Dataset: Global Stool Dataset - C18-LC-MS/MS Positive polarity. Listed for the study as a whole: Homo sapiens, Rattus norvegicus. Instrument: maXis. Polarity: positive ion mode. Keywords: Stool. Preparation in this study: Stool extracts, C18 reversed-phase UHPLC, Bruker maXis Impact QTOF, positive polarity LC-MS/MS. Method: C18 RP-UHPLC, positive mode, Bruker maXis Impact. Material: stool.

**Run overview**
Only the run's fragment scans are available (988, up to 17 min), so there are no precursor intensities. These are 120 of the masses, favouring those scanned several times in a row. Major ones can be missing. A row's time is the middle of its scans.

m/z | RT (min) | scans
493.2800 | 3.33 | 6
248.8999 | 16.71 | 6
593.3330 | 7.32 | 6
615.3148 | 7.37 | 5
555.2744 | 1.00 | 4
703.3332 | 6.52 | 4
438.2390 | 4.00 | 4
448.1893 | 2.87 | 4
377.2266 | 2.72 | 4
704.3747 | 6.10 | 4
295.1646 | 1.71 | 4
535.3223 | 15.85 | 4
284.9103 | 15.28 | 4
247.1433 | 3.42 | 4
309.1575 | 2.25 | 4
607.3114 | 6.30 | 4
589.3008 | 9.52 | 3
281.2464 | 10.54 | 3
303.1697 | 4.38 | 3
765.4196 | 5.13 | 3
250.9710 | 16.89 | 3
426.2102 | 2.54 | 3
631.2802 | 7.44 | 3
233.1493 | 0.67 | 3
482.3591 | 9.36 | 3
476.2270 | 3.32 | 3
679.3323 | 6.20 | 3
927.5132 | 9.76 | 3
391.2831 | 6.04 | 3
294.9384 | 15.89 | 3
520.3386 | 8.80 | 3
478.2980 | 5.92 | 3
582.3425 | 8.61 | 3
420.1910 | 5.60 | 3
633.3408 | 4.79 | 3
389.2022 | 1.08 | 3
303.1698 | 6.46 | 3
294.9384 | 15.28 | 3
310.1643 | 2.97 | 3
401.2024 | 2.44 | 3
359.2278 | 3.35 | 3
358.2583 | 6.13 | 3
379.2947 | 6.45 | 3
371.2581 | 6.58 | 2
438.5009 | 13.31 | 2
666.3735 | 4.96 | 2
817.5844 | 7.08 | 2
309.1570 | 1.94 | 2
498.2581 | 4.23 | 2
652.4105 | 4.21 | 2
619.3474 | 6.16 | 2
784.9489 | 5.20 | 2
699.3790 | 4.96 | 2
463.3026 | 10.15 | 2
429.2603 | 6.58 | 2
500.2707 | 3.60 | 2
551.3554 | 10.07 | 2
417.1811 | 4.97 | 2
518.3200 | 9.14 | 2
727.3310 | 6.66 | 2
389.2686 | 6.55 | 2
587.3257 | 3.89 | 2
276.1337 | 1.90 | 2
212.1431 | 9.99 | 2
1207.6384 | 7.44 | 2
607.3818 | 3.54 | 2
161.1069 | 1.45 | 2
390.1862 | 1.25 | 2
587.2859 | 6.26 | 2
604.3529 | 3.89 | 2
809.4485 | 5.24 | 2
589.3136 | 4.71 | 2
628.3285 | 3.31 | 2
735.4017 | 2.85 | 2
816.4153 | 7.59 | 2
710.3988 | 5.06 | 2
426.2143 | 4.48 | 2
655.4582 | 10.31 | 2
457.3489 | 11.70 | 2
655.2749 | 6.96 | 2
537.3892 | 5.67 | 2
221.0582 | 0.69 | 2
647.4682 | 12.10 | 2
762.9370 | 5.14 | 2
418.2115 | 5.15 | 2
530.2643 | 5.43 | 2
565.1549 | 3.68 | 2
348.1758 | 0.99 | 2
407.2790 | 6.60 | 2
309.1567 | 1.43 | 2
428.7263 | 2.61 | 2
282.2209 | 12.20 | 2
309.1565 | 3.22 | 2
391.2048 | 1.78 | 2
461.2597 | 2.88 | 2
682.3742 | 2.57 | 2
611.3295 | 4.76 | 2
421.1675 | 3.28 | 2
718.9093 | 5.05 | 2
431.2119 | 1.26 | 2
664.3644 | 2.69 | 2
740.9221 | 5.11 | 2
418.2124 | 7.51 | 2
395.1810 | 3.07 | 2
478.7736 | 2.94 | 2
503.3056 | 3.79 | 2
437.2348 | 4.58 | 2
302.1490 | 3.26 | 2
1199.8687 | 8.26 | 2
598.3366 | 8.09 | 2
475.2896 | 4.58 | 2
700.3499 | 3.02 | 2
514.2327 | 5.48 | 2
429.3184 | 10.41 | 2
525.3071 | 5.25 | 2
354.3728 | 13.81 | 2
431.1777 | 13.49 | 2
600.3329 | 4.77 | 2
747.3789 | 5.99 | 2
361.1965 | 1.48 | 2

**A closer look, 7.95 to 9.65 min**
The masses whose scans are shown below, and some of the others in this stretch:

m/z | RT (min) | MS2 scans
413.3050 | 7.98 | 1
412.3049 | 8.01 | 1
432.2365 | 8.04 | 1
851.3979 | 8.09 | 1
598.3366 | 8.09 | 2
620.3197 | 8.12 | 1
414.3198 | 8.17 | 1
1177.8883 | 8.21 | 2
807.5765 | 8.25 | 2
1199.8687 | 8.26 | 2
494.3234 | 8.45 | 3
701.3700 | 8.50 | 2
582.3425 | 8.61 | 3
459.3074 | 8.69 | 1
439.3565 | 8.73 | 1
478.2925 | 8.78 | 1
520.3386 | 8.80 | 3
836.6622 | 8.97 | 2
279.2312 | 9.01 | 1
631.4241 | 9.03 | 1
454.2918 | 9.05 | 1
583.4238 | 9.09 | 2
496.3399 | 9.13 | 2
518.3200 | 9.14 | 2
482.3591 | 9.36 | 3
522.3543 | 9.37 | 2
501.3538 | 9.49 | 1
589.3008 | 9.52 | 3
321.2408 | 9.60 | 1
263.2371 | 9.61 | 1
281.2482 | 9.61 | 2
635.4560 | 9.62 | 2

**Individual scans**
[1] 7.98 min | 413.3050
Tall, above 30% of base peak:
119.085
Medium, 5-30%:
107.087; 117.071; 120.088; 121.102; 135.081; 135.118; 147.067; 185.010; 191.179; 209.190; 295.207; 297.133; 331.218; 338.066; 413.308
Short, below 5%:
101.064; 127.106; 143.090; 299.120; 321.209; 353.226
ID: Ion formula C27H41O3+; adduct and structure open. Estimated probability 0.98.
Possible structures for C27H40O3 [M+H]+ (probability):
0.25 Calcipotriol, C=C1C(=CC=C2CCCC3(C)C2CCC3C(C)C=CC(O)C2CC2)CC(O)CC1O
0.04 CCCCC=CC=CCC=CC=CC#CCCCCCCC(=O)CCCOC(C)=O
0.03 CC(=O)OCC12CCCC(C)(C)C1CCC1(C)C3CCc4cocc4C3(C)CCC12
0.68 other
Assigned peaks:
m/z 413.308 C27H41O3+ (precursor)
m/z 209.190 C14H25O+
m/z 191.179 C14H23+
m/z 135.081 C9H11O+
m/z 121.102 C9H13+
m/z 119.085 C9H11+

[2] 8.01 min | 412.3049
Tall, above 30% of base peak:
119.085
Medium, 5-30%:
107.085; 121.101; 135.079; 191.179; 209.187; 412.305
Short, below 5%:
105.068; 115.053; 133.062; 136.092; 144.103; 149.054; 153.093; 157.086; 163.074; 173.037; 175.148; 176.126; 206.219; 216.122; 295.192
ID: Ion formula C23H42NO5+; adduct and structure open. Estimated probability 0.90.
Assigned peaks:
m/z 412.305 C23H42NO5+ (precursor)
m/z 191.179 C14H23+
m/z 135.079 C9H11O+
m/z 121.101 C9H13+
m/z 119.085 C9H11+
m/z 115.053 C9H7+
m/z 107.085 C8H11+

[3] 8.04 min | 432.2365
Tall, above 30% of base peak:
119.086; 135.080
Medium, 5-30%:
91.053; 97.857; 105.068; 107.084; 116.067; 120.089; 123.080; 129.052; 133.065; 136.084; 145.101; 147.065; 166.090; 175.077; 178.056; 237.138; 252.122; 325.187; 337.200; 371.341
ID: [M+NH4]+ of C24H30O6; a weak lead is Dimethyldibenzylidene sorbitol, Cc1ccc(C2OC3COC(c4ccc(C)c(C)c4)OC3C(C(O)CO)O2)cc1C or something close to it. A better scan would help confirm this. Estimated probability 0.69.
Possible structures for C24H30O6 [M+NH4]+ (probability):
0.08 Cc1ccc(C2OCC(C(O)C(O)C3COC(c4ccc(C)c(C)c4)O3)O2)cc1C
0.08 Dimethyldibenzylidene sorbitol, Cc1ccc(C2OC3COC(c4ccc(C)c(C)c4)OC3C(C(O)CO)O2)cc1C
0.06 Cc1cc(C)cc(C2OC3COC(c4cc(C)cc(C)c4)OC3C(C(O)CO)O2)c1
0.03 CCc1ccc(C2OC3COC(c4ccc(CC)cc4)OC3C(C(O)CO)O2)cc1
0.75 other
Assigned peaks:
m/z 337.200 C19H29O5+ loss of C5H5NO
m/z 252.122 C13H18NO4+ loss of C11H16O2
m/z 147.065 C6H11O4+
m/z 145.101 C11H13+
m/z 135.080 C9H11O+
m/z 133.065 C9H9O+
m/z 123.080 C8H11O+
m/z 119.086 C9H11+
m/z 107.084 C8H11+
m/z 91.053 C7H7+

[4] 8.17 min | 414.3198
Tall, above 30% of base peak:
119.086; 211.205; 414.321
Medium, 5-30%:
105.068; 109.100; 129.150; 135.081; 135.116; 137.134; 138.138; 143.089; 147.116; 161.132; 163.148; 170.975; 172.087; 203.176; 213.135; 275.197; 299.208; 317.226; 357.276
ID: Tentative composition C23H44NO5+. A better scan would help confirm this.

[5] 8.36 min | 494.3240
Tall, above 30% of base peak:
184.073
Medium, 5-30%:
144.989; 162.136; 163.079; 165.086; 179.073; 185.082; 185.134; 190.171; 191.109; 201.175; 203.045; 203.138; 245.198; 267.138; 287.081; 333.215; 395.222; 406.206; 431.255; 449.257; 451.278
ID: Tentative composition C24H49NO7P+. Estimated probability 0.80.
Assigned peaks:
m/z 451.278 C22H44O7P+ loss of C2H5N
m/z 431.255 C22H40O6P+
m/z 267.138 C18H19O2+
m/z 203.045 C8H12O4P+
m/z 185.082 C12H11NO+•
m/z 184.073 C5H15NO4P+
m/z 179.073 C13H9N+•
m/z 144.989 CH6O6P+

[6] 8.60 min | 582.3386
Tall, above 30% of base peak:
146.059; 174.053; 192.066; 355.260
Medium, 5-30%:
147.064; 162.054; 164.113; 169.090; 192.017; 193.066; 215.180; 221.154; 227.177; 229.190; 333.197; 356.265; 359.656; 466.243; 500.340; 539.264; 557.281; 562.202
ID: No confident formula. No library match.

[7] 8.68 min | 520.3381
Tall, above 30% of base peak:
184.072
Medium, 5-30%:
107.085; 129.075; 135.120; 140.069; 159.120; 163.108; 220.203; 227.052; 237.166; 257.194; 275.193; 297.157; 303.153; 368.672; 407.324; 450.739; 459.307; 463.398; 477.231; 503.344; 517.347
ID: A weak lead: LPC 18:2, C26H50NO7P, [M+H]+. Estimated probability 0.58.
Assigned peaks:
m/z 184.072 C5H15NO4P+
m/z 140.069 C7H10NO2+
m/z 107.085 C8H11+

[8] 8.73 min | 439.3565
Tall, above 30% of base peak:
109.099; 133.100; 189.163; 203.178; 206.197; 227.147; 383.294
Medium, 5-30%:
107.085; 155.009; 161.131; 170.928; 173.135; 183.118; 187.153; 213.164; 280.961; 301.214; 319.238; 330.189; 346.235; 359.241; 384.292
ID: Ion formula C30H47O2+; adduct and structure open. Much of the strong signal is not assigned to this ion.

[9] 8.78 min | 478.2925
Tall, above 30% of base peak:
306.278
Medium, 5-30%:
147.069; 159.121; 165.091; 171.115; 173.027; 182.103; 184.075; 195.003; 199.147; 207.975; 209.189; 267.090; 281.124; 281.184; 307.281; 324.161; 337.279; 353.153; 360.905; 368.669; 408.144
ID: Tentative composition C23H45NO7P+.

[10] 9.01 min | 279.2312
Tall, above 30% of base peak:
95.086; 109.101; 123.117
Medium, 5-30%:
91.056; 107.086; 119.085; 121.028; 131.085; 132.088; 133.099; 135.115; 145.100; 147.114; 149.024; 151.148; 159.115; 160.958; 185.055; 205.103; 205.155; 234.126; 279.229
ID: Ion formula C18H31O2+; adduct and structure open. Estimated probability 1.00.
Assigned peaks:
m/z 279.229 C18H31O2+ (precursor)
m/z 151.148 C11H19+ loss of C7H12O2
m/z 145.100 C11H13+
m/z 131.085 C10H11+
m/z 123.117 C9H15+ loss of C9H16O2
m/z 119.085 C9H11+ loss of C9H20O2
m/z 109.101 C8H13+ loss of C10H18O2
m/z 107.086 C8H11+ loss of C10H20O2
m/z 95.086 C7H11+ loss of C11H20O2

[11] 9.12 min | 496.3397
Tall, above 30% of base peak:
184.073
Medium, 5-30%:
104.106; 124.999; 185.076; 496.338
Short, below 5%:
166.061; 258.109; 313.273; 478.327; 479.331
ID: [M+H]+ of LPC 16:0, C24H50NO7P (rule-based lipid annotation).
Assigned peaks:
m/z 496.338 C24H51NO7P+ (precursor)
m/z 313.273 C19H37O3+ loss of C5H14NO4P
m/z 184.073 C5H15NO4P+
m/z 124.999 C2H6O4P+
m/z 104.106 C5H14NO+

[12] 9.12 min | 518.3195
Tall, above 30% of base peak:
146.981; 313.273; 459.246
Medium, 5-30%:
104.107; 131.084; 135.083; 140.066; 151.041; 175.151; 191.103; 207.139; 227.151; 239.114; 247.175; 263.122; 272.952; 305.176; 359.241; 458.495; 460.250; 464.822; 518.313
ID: Appears at about the same time as scan 11, and the two masses fit one molecule, C24H50NO7P, as [M+H]+ there and [M+Na]+ here. A weak lead: LPC 16:0, C24H50NO7P, [M+Na]+. Estimated probability 0.58.
Assigned peaks:
m/z 459.246 C21H41NaO7P+ loss of C3H9N
m/z 313.273 C19H37O3+
m/z 146.981 C2H5NaO4P+
m/z 104.107 C5H14NO+

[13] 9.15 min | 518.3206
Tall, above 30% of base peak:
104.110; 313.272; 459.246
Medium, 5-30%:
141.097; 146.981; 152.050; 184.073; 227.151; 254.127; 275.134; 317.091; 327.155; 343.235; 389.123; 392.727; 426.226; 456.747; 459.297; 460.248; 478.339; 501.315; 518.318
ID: Comes out with scan 11, and together they fit one molecule, C24H50NO7P, as [M+H]+ there and [M+Na]+ here. Probably LPC 16:0, C24H50NO7P, as [M+Na]+. Estimated probability 0.74.
Assigned peaks:
m/z 518.318 C24H50NNaO7P+ (precursor)
m/z 459.246 C21H41NaO7P+ loss of C3H9N
m/z 343.235 C17H37NaO3P+ loss of C7H13NO4
m/z 327.155 C13H28O7P+ loss of C11H22NNa
m/z 313.272 C19H37O3+
m/z 152.050 C11H6N+
m/z 146.981 C2H5NaO4P+

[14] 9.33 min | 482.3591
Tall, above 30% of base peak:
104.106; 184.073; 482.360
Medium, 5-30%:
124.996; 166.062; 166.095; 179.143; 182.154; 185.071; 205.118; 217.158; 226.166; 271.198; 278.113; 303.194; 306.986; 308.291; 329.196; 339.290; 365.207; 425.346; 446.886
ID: Probably LPC O-16:0, C24H52NO6P, as [M+H]+. A better scan would help confirm this. Estimated probability 0.81.
Assigned peaks:
m/z 482.360 C24H53NO6P+ (precursor)
m/z 339.290 C21H39O3+
m/z 217.158 C15H21O+
m/z 184.073 C5H15NO4P+
m/z 182.154 C11H20NO+
m/z 179.143 C12H19O+
m/z 166.062 C5H13NO3P+
m/z 104.106 C5H14NO+

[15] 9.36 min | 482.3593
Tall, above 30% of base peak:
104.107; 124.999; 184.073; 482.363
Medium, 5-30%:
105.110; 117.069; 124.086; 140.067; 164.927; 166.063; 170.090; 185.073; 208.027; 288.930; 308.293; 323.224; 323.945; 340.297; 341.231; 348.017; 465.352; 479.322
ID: Probably LPC O-16:0, C24H52NO6P, as [M+H]+. A better scan would help confirm this. Estimated probability 0.84.
Assigned peaks:
m/z 482.363 C24H53NO6P+ (precursor)
m/z 184.073 C5H15NO4P+
m/z 166.063 C5H13NO3P+
m/z 124.999 C2H6O4P+
m/z 117.069 C9H9+
m/z 104.107 C5H14NO+

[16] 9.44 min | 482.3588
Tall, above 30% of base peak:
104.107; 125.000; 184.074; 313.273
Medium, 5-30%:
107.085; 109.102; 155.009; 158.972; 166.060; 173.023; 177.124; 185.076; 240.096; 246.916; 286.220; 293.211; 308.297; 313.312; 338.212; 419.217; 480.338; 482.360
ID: Tentative composition C24H53NO6P+. A better scan would help confirm this.

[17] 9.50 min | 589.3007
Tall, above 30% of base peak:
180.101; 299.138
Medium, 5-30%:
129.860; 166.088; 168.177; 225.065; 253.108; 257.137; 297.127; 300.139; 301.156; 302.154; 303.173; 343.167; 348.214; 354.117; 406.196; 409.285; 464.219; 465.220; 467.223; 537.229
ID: Likely formula C33H40N4O6 ([M+H]+, ion C33H41N4O6+). Estimated probability 0.91.
Assigned peaks:
m/z 464.219 C31H30NO3+
m/z 409.285 C26H37N2O2+ loss of C7H4N2O4
m/z 406.196 C20H28N3O6+ loss of C13H13N
m/z 343.167 C24H23O2+
m/z 303.173 C22H23O+
m/z 302.154 C21H20NO+
m/z 299.138 C17H19N2O3+
m/z 297.127 C22H17O+
m/z 257.137 C13H21O5+
m/z 225.065 C13H9N2O2+
m/z 180.101 C10H14NO2+

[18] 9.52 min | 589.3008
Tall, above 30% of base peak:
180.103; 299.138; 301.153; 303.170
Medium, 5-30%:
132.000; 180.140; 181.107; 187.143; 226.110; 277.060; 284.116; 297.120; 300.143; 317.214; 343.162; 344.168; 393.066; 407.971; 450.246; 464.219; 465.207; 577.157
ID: Tentative composition C33H41N4O6+. Estimated probability 0.55.
Assigned peaks:
m/z 343.162 C19H23N2O4+
m/z 317.214 C23H27N+•
m/z 303.170 C17H23N2O3+
m/z 301.153 C17H21N2O3+
m/z 299.138 C17H19N2O3+
m/z 284.116 C19H14N3+
m/z 277.060 C16H9N2O3+
m/z 187.143 C9H19N2O2+

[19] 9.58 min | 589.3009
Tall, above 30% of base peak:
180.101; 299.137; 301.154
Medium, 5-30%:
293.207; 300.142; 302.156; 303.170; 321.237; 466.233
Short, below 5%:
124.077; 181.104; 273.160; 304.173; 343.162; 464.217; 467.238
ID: Likely formula C33H40N4O6 ([M+H]+, ion C33H41N4O6+). Estimated probability 0.94. Class: Tetrapyrroles and derivatives.
Assigned peaks:
m/z 466.233 C26H32N3O5+ loss of C7H9NO
m/z 303.170 C17H23N2O3+
m/z 301.154 C17H21N2O3+
m/z 299.137 C17H19N2O3+
m/z 293.207 C13H29N2O5+
m/z 180.101 C10H14NO2+

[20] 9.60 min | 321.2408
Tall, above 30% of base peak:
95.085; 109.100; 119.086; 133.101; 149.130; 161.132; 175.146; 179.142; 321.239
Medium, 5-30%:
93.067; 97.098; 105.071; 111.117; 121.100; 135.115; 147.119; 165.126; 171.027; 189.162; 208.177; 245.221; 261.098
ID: Low-mass fragments fit 161.132 C12H17+, 133.101 C10H13+, 121.100 C9H13+, 119.086 C9H11+, 111.117 C8H15+, 109.100 C8H13+, 95.085 C7H11+. Candidate ion formulas, none certain: C20H33O3+ 0.31. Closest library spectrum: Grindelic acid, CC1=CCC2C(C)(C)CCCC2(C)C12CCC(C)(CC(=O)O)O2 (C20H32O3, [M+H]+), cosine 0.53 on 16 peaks; too weak to name it.

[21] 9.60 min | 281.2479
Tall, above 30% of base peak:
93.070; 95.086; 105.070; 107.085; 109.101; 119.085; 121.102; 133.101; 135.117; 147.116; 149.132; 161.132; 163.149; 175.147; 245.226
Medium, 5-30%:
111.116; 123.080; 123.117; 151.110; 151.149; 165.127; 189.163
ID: Ion formula C18H33O2+; adduct and structure open. Estimated probability 1.00. Class: Fatty Acyls.
Assigned peaks:
m/z 245.226 C18H29+ loss of 2 H2O
m/z 165.127 C11H17O+ loss of C7H16O
m/z 151.110 C10H15O+ loss of C8H18O
m/z 149.132 C11H17+ loss of C7H16O2
m/z 147.116 C11H15+
m/z 135.117 C10H15+ loss of C8H18O2
m/z 133.101 C10H13+
m/z 123.117 C9H15+ loss of C9H18O2
m/z 123.080 C8H11O+ loss of C10H22O
m/z 119.085 C9H11+
m/z 111.116 C8H15+ loss of C10H18O2
m/z 109.101 C8H13+ loss of C10H20O2
m/z 107.085 C8H11+ loss of C10H22O2
m/z 105.070 C8H9+
m/z 95.086 C7H11+ loss of C11H22O2
m/z 93.070 C7H9+ loss of C11H24O2

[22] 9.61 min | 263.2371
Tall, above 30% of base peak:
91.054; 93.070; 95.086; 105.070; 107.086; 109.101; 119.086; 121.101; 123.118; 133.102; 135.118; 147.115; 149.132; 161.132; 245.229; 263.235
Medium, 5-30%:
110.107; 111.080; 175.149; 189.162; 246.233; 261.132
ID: A weak lead: FA 18:2, C18H32O2, [M+H-H2O]+.

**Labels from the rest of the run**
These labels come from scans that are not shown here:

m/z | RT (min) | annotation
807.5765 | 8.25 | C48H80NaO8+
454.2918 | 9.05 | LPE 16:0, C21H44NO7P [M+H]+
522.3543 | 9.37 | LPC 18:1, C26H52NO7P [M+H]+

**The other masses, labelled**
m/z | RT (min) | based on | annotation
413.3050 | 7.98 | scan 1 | C27H41O3+
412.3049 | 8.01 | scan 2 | C23H42NO5+
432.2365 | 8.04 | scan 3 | tentatively Dimethyldibenzylidene sorbitol or an isomer, C24H30O6 [M+NH4]+
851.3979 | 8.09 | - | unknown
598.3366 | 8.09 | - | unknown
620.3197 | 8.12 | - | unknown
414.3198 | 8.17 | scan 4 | tentatively C23H44NO5+
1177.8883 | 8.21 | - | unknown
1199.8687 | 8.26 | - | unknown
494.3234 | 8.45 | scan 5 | tentatively C24H49NO7P+
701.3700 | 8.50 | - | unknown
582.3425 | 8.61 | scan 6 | unknown
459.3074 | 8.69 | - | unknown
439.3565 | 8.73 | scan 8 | probably C30H47O2+ (the spectrum may be mixed)
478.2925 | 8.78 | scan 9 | tentatively C23H45NO7P+
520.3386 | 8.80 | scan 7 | tentatively LPC 18:2, C26H50NO7P [M+H]+
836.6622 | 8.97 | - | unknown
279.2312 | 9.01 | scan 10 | C18H31O2+
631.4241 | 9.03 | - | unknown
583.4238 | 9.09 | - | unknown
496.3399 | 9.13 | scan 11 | LPC 16:0, C24H50NO7P [M+H]+
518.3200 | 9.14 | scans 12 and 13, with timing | probably [M+Na]+ of the molecule that gives 496.3399 (LPC 16:0)
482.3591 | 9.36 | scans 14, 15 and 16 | likely LPC O-16:0, C24H52NO6P [M+H]+
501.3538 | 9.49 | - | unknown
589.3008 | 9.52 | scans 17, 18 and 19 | probably C33H40N4O6 [M+H]+
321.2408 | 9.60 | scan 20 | unknown
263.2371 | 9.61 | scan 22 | tentatively FA 18:2, C18H32O2 [M+H-H2O]+
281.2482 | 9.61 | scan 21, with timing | probably [M+H]+ of the molecule that gives 263.2371 (tentatively FA 18:2)
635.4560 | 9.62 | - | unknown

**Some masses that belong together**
- At 9.13 min, 2 masses probably come from one molecule, LPC 16:0 (C24H50NO7P): 496.3399 [M+H]+ and 518.3200 [M+Na]+.
- At 9.61 min, 2 masses probably come from one molecule, tentatively FA 18:2 (C18H32O2): 263.2371 [M+H-H2O]+ and 281.2482 [M+H]+.